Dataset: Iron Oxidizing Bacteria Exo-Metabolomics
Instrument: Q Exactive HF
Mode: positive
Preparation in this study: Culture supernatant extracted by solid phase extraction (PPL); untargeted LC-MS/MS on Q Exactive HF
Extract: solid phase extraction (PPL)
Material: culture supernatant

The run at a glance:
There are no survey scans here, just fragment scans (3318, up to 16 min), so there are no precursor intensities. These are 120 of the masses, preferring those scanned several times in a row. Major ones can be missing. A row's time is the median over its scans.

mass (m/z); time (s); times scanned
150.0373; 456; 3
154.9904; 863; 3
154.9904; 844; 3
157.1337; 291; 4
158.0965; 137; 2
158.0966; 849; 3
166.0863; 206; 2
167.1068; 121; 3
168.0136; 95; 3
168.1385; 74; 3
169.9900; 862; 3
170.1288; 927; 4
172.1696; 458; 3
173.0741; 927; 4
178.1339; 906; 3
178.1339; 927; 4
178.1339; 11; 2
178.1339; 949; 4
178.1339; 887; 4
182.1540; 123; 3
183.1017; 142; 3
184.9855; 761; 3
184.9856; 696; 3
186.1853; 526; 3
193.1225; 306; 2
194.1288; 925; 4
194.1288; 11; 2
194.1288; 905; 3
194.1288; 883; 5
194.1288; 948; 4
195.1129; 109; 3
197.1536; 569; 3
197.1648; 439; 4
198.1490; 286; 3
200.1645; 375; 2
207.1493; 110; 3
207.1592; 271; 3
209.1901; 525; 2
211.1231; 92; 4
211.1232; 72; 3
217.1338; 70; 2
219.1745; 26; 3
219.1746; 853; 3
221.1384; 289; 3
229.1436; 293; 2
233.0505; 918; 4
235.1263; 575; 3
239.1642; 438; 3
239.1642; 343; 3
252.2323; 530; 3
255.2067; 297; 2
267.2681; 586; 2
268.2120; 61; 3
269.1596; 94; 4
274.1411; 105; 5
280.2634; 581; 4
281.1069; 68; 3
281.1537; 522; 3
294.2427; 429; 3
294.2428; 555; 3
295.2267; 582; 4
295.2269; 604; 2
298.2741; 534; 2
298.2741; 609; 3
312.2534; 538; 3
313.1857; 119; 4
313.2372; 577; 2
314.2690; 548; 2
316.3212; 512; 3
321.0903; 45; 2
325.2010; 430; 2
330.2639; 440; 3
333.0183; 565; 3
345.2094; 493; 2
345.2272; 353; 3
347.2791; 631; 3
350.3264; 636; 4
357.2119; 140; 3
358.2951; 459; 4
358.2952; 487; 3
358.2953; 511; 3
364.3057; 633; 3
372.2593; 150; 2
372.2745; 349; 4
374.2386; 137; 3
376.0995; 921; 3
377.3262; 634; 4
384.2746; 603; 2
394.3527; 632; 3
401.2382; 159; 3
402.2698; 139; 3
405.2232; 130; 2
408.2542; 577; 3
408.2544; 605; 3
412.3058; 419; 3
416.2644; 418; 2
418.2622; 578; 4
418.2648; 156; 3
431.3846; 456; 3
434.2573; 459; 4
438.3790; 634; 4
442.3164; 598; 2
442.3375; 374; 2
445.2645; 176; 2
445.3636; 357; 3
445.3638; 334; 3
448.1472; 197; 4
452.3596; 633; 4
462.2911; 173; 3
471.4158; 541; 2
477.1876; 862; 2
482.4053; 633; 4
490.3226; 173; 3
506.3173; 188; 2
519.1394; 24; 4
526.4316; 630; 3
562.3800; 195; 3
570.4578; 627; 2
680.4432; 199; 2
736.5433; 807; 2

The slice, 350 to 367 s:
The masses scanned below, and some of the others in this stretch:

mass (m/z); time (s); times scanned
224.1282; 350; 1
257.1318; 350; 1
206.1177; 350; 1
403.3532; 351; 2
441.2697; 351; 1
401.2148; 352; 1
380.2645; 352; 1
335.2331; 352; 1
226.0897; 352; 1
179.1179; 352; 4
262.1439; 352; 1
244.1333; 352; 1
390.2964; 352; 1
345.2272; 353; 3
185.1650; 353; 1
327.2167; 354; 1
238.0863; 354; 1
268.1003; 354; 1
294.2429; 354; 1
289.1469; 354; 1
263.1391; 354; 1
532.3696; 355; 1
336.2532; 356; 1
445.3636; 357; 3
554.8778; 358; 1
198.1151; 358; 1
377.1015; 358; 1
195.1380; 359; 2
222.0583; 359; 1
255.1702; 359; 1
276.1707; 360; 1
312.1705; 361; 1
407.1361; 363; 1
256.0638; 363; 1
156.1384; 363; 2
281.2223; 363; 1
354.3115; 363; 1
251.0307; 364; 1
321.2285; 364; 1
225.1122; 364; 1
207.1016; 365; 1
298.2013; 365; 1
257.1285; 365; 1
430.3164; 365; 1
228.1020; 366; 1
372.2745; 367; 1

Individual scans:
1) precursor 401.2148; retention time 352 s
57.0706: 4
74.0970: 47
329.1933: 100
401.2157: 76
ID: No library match. Formula: undetermined. By mass alone: 74.0970 C4H12N+.

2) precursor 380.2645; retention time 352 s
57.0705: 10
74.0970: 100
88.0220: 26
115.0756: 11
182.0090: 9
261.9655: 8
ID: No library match. Tentative formulas, best first: C18H38NO7+ 0.80. Under C18H38NO7+: peaks explained: 115.0756 C6H11O2+, 57.0705 C4H9+.

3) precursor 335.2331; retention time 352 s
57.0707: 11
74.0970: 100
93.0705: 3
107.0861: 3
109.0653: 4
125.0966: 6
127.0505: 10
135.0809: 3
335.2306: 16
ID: Ion formula probably C19H31N2O3+. Estimated probability 0.80.
Assigned peaks:
m/z 335.2306 C19H31N2O3+ precursor
m/z 127.0505 C5H7N2O2+
m/z 125.0966 C8H13O+
m/z 109.0653 C7H9O+
m/z 74.0970 C4H12N+
m/z 57.0707 C4H9+

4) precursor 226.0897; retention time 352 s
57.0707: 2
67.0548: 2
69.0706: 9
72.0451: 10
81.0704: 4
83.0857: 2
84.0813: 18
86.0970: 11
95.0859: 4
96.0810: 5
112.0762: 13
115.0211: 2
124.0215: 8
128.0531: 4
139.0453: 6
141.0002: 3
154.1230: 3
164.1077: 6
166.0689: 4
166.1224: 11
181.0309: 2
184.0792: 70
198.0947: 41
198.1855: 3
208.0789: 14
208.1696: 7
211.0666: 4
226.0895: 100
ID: Composition C11H16NO2S+; not identified further. Estimated probability 0.97.
Assigned peaks:
m/z 226.0895 C11H16NO2S+ precursor
m/z 208.0789 C11H14NOS+ (loss of H2O)
m/z 198.0947 C10H16NOS+ (loss of CO)
m/z 184.0792 C9H14NOS+ (loss of C2H2O)
m/z 166.1224 C10H16NO+ (loss of COS)
m/z 166.0689 C9H12NS+ (loss of C2H4O2)
m/z 164.1077 C10H14NO+ (loss of CH2OS)
m/z 141.0002 C6H5O2S+ (loss of C5H11N)
m/z 128.0531 C6H10NS+ (loss of C5H6O2)
m/z 124.0215 C6H6NS+
m/z 112.0762 C6H10NO+
m/z 96.0810 C6H10N+
m/z 95.0859 C7H11+
m/z 86.0970 C5H12N+
m/z 84.0813 C5H10N+
m/z 81.0704 C6H9+
m/z 72.0451 C3H6NO+
m/z 69.0706 C5H9+

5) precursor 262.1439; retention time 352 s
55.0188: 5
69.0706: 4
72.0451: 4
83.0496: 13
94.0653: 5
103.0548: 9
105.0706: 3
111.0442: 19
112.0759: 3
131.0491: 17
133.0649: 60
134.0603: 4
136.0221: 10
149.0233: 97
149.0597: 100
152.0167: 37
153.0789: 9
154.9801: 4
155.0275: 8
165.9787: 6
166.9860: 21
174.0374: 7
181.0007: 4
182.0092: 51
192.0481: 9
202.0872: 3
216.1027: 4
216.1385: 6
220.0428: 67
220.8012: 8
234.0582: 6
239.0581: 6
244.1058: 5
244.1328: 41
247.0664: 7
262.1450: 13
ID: Composition C15H20NO3+; not identified further. Estimated probability 0.98.
Assigned peaks:
m/z 262.1450 C15H20NO3+ precursor
m/z 216.1385 C14H18NO+ (loss of CH2O2)
m/z 216.1027 C13H14NO2+ (loss of C2H6O)
m/z 149.0597 C9H9O2+
m/z 149.0233 C8H5O3+
m/z 133.0649 C9H9O+
m/z 131.0491 C9H7O+
m/z 111.0442 C6H7O2+
m/z 103.0548 C8H7+
m/z 94.0653 C6H8N+
m/z 83.0496 C5H7O+
m/z 69.0706 C5H9+
m/z 55.0188 C3H3O+

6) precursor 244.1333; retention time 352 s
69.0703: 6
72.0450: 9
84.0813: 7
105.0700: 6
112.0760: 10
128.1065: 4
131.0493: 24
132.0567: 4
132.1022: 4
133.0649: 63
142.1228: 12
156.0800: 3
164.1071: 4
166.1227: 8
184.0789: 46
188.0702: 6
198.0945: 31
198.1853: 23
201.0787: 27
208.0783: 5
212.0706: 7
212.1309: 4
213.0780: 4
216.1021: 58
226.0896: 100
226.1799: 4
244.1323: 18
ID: Likely formula C15H17NO2 ([M+H]+, ion C15H18NO2+).

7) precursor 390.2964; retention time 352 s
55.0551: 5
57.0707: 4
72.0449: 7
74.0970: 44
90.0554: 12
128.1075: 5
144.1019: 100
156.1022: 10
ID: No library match. Tentative formulas, best first: C19H40N3O5+ 0.57. Under C19H40N3O5+: peaks explained: 156.1022 C8H14NO2+, 144.1019 C7H14NO2+, 128.1075 C7H14NO+, 90.0554 C3H8NO2+, 74.0970 C4H12N+, 72.0449 C3H6NO+, 55.0551 C4H7+.

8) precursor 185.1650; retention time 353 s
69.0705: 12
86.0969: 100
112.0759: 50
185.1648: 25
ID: Composition C10H21N2O+; not identified further. Estimated probability 0.98.
Assigned peaks:
m/z 185.1648 C10H21N2O+ precursor
m/z 112.0759 C6H10NO+ (loss of C4H11N)
m/z 86.0969 C5H12N+ (loss of C5H9NO)
m/z 69.0705 C5H9+

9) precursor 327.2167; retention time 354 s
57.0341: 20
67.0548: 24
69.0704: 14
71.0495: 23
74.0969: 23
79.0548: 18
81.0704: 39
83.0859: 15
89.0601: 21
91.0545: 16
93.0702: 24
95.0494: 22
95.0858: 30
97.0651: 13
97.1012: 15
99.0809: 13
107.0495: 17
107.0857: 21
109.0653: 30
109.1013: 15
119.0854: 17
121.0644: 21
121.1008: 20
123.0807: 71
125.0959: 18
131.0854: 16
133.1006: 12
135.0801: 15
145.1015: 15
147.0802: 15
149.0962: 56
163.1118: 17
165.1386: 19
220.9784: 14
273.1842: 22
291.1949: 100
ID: Composition C18H31O5+; not identified further. Estimated probability 1.00.
Assigned peaks:
m/z 163.1118 C11H15O+
m/z 149.0962 C10H13O+
m/z 147.0802 C10H11O+
m/z 145.1015 C11H13+
m/z 135.0801 C9H11O+
m/z 133.1006 C10H13+
m/z 131.0854 C10H11+
m/z 125.0959 C8H13O+
m/z 123.0807 C8H11O+
m/z 121.1008 C9H13+
m/z 121.0644 C8H9O+
m/z 119.0854 C9H11+
m/z 109.1013 C8H13+
m/z 109.0653 C7H9O+
m/z 107.0857 C8H11+
m/z 107.0495 C7H7O+
m/z 99.0809 C6H11O+
m/z 97.1012 C7H13+
m/z 97.0651 C6H9O+
m/z 95.0858 C7H11+
m/z 95.0494 C6H7O+
m/z 93.0702 C7H9+
m/z 91.0545 C7H7+
m/z 83.0859 C6H11+
m/z 81.0704 C6H9+
m/z 79.0548 C6H7+
m/z 71.0495 C4H7O+
m/z 69.0704 C5H9+
m/z 67.0548 C5H7+
m/z 57.0341 C3H5O+

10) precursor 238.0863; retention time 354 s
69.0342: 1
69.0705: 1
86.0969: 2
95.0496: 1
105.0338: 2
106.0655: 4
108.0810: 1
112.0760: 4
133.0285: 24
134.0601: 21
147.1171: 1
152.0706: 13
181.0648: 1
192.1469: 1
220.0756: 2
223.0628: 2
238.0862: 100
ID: Composition C15H12NO2+; not identified further. Estimated probability 0.99.
Assigned peaks:
m/z 238.0862 C15H12NO2+ precursor
m/z 220.0756 C15H10NO+ (loss of H2O)
m/z 134.0601 C8H8NO+
m/z 133.0285 C8H5O2+
m/z 106.0655 C7H8N+
m/z 105.0338 C7H5O+
m/z 69.0342 C4H5O+

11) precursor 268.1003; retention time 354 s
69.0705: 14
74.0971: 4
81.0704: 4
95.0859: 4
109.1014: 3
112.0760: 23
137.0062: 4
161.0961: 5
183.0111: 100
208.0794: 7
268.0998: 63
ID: Likely formula C13H17NO3S ([M+H]+, ion C13H18NO3S+). Estimated probability 0.92.
Assigned peaks:
m/z 268.0998 C13H18NO3S+ precursor
m/z 208.0794 C11H14NOS+ (loss of C2H4O2)
m/z 183.0111 C8H7O3S+ (loss of C5H11N)
m/z 161.0961 C11H13O+
m/z 112.0760 C6H10NO+
m/z 95.0859 C7H11+
m/z 81.0704 C6H9+
m/z 69.0705 C5H9+

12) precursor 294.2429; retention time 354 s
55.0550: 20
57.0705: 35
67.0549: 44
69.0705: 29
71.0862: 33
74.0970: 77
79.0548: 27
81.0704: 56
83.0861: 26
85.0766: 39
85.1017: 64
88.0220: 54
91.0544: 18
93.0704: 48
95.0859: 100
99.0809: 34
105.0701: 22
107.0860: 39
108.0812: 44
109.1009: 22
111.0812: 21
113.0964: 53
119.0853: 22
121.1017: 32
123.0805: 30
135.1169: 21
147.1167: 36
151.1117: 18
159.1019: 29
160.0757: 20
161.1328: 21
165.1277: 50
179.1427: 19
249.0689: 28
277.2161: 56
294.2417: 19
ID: Composition C18H32NO2+; not identified further. Estimated probability 1.00.
Assigned peaks:
m/z 294.2417 C18H32NO2+ precursor
m/z 277.2161 C18H29O2+ (loss of NH3)
m/z 179.1427 C12H19O+
m/z 165.1277 C11H17O+
m/z 161.1328 C12H17+
m/z 151.1117 C10H15O+
m/z 147.1167 C11H15+
m/z 135.1169 C10H15+
m/z 123.0805 C8H11O+
m/z 121.1017 C9H13+
m/z 119.0853 C9H11+
m/z 113.0964 C7H13O+
m/z 111.0812 C7H11O+
m/z 109.1009 C8H13+
m/z 107.0860 C8H11+
m/z 105.0701 C8H9+
m/z 99.0809 C6H11O+
m/z 95.0859 C7H11+
m/z 93.0704 C7H9+
m/z 91.0544 C7H7+
m/z 85.1017 C6H13+
m/z 83.0861 C6H11+
m/z 81.0704 C6H9+
m/z 79.0548 C6H7+
m/z 71.0862 C5H11+
m/z 69.0705 C5H9+
m/z 67.0549 C5H7+
m/z 57.0705 C4H9+
m/z 55.0550 C4H7+

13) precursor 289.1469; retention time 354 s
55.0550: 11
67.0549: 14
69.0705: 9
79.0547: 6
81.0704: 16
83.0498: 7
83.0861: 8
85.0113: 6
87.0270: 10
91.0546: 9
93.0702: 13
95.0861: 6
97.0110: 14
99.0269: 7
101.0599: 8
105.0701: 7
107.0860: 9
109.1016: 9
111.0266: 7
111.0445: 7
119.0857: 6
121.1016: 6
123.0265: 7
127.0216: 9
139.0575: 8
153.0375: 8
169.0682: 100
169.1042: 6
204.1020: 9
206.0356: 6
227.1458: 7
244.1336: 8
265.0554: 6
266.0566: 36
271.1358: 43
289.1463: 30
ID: Ion formula probably C14H25O4S+. Estimated probability 0.78.
Assigned peaks:
m/z 289.1463 C14H25O4S+ precursor
m/z 169.1042 C10H17S+
m/z 169.0682 C9H13OS+
m/z 153.0375 C8H9OS+
m/z 139.0575 C8H11S+
m/z 127.0216 C6H7OS+
m/z 123.0265 C7H7S+
m/z 121.1016 C9H13+
m/z 119.0857 C9H11+
m/z 111.0445 C6H7O2+
m/z 111.0266 C6H7S+
m/z 109.1016 C8H13+
m/z 107.0860 C8H11+
m/z 105.0701 C8H9+
m/z 101.0599 C5H9O2+
m/z 99.0269 C5H7S+
m/z 97.0110 C5H5S+
m/z 95.0861 C7H11+
m/z 93.0702 C7H9+
m/z 91.0546 C7H7+
m/z 87.0270 C4H7S+
m/z 85.0113 C4H5S+
m/z 83.0861 C6H11+
m/z 83.0498 C5H7O+
m/z 81.0704 C6H9+
m/z 79.0547 C6H7+
m/z 69.0705 C5H9+
m/z 67.0549 C5H7+
m/z 55.0550 C4H7+

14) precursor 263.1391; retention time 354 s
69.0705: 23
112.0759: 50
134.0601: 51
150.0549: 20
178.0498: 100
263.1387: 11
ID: Tentatively 4-[methyl(piperidine-1-carbonyl)amino]benzoic acid, CN(C(=O)N1CCCCC1)c1ccc(C(=O)O)cc1 (C14H18N2O3, [M+H]+). Estimated probability 0.55.
Structure candidates for C14H18N2O3 [M+H]+, most likely first:
4-[methyl(piperidine-1-carbonyl)amino]benzoic acid, CN(C(=O)N1CCCCC1)c1ccc(C(=O)O)cc1 (0.55)
something else (0.45)
Assigned peaks:
m/z 263.1387 C14H19N2O3+ precursor
m/z 178.0498 C9H8NO3+ (loss of C5H11N)
m/z 150.0549 C8H8NO2+
m/z 134.0601 C8H8NO+
m/z 112.0759 C6H10NO+
m/z 69.0705 C5H9+

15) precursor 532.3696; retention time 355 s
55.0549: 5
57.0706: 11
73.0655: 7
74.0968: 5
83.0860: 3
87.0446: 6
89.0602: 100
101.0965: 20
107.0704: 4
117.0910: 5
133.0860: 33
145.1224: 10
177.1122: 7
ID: Composition C24H54NO11+; not identified further. Estimated probability 1.00. Likely class: Organooxygen compounds.
Assigned peaks:
m/z 177.1122 C8H17O4+
m/z 145.1224 C8H17O2+
m/z 133.0860 C6H13O3+
m/z 117.0910 C6H13O2+
m/z 101.0965 C6H13O+
m/z 89.0602 C4H9O2+
m/z 87.0446 C4H7O2+
m/z 73.0655 C4H9O+
m/z 57.0706 C4H9+
m/z 55.0549 C4H7+

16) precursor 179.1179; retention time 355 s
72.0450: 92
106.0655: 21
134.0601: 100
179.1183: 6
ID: Composition C10H15N2O+; not identified further. Estimated probability 0.99. Likely class: Benzene and substituted derivatives.
Assigned peaks:
m/z 179.1183 C10H15N2O+ precursor
m/z 134.0601 C8H8NO+ (loss of C2H7N)
m/z 106.0655 C7H8N+ (loss of C3H7NO)
m/z 72.0450 C3H6NO+

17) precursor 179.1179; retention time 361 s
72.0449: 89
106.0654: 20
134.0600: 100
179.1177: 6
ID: Composition C10H15N2O+; not identified further. Estimated probability 0.99. Likely class: Benzene and substituted derivatives.
Assigned peaks:
m/z 179.1177 C10H15N2O+ precursor
m/z 134.0600 C8H8NO+ (loss of C2H7N)
m/z 106.0654 C7H8N+ (loss of C3H7NO)
m/z 72.0449 C3H6NO+

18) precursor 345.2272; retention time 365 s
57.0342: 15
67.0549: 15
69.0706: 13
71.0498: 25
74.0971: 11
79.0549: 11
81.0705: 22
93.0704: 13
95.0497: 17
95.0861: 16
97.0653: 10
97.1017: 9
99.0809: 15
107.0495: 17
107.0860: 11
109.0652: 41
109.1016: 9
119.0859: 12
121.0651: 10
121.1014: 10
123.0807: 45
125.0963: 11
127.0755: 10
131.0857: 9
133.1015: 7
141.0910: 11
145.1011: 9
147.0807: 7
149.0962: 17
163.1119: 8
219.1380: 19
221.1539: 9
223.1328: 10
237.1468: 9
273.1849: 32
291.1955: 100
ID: Likely formula C18H32O6 ([M+H]+, ion C18H33O6+). Estimated probability 0.97.
Structure candidates for C18H32O6 [M+H]+, most likely first:
delta14-9-PhytoF, CCC(O)C=CC(O)C1CC(O)C(CCCCCCCC(=O)O)O1 (0.08)
FA 18:2+4O, CCC(O)C1CC(O)C(C=CC(O)CCCCCCCC(=O)O)O1 (0.05)
delta14-10-PhytoF, CCC(O)C=CC1OC(C(O)CCCCCCCC(=O)O)CC1O (0.04)
something else (0.83)
Assigned peaks:
m/z 291.1955 C18H27O3+ (loss of 3 H2O)
m/z 273.1849 C18H25O2+
m/z 163.1119 C11H15O+
m/z 149.0962 C10H13O+
m/z 147.0807 C10H11O+
m/z 145.1011 C11H13+
m/z 141.0910 C8H13O2+
m/z 133.1015 C10H13+
m/z 131.0857 C10H11+
m/z 127.0755 C7H11O2+
m/z 125.0963 C8H13O+
m/z 123.0807 C8H11O+
m/z 121.1014 C9H13+
m/z 121.0651 C8H9O+
m/z 119.0859 C9H11+
m/z 109.1016 C8H13+
m/z 109.0652 C7H9O+
m/z 107.0860 C8H11+
m/z 107.0495 C7H7O+
m/z 99.0809 C6H11O+
m/z 97.1017 C7H13+
m/z 97.0653 C6H9O+
m/z 95.0861 C7H11+
m/z 95.0497 C6H7O+
m/z 93.0704 C7H9+
m/z 81.0705 C6H9+
m/z 79.0549 C6H7+
m/z 71.0498 C4H7O+
m/z 69.0706 C5H9+
m/z 67.0549 C5H7+
m/z 57.0342 C3H5O+

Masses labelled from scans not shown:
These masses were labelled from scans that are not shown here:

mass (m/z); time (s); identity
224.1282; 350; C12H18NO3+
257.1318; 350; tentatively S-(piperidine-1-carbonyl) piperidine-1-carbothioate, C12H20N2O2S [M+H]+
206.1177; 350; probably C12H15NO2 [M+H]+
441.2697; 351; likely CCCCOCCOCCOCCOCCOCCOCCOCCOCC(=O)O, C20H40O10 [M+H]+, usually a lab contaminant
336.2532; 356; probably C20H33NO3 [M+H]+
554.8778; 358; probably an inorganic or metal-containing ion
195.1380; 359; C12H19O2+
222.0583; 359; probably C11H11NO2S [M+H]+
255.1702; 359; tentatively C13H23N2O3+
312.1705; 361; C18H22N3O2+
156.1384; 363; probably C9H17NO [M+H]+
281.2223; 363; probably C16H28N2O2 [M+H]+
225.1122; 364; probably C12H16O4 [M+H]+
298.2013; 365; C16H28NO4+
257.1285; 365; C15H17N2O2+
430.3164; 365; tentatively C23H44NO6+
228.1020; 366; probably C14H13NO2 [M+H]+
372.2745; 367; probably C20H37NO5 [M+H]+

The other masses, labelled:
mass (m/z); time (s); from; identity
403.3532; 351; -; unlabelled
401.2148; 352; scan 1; unlabelled
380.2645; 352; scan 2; unlabelled
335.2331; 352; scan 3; tentatively C19H31N2O3+
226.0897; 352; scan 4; C11H16NO2S+
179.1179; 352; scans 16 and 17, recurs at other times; C10H15N2O+ (perhaps background, or a peak's tail)
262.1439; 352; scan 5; C15H20NO3+
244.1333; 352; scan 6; probably C15H17NO2 [M+H]+
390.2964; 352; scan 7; unlabelled
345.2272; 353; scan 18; probably C18H32O6 [M+H]+
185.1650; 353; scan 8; C10H21N2O+
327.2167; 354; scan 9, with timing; probably [M+H-H2O]+ of the molecule that gives 345.2272 (C18H32O6)
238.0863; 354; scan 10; C15H12NO2+
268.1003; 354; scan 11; probably C13H17NO3S [M+H]+
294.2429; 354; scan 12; C18H32NO2+
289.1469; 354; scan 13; tentatively C14H25O4S+
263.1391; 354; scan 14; tentatively 4-[methyl(piperidine-1-carbonyl)amino]benzoic acid, C14H18N2O3 [M+H]+
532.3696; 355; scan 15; C24H54NO11+
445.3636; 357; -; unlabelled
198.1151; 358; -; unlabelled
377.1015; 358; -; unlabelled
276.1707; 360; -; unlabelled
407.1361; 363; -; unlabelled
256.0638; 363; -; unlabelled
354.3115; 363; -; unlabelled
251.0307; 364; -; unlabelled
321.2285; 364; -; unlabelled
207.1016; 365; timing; probably [M+H-H2O]+ of the molecule that gives 225.1122 (C12H16O4)

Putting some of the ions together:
- At 353 s, 2 masses probably come from one molecule, C18H32O6: 345.2272 [M+H]+ and 327.2167 [M+H-H2O]+.
- At 364 s, 2 masses probably come from one molecule, C12H16O4: 225.1122 [M+H]+ and 207.1016 [M+H-H2O]+.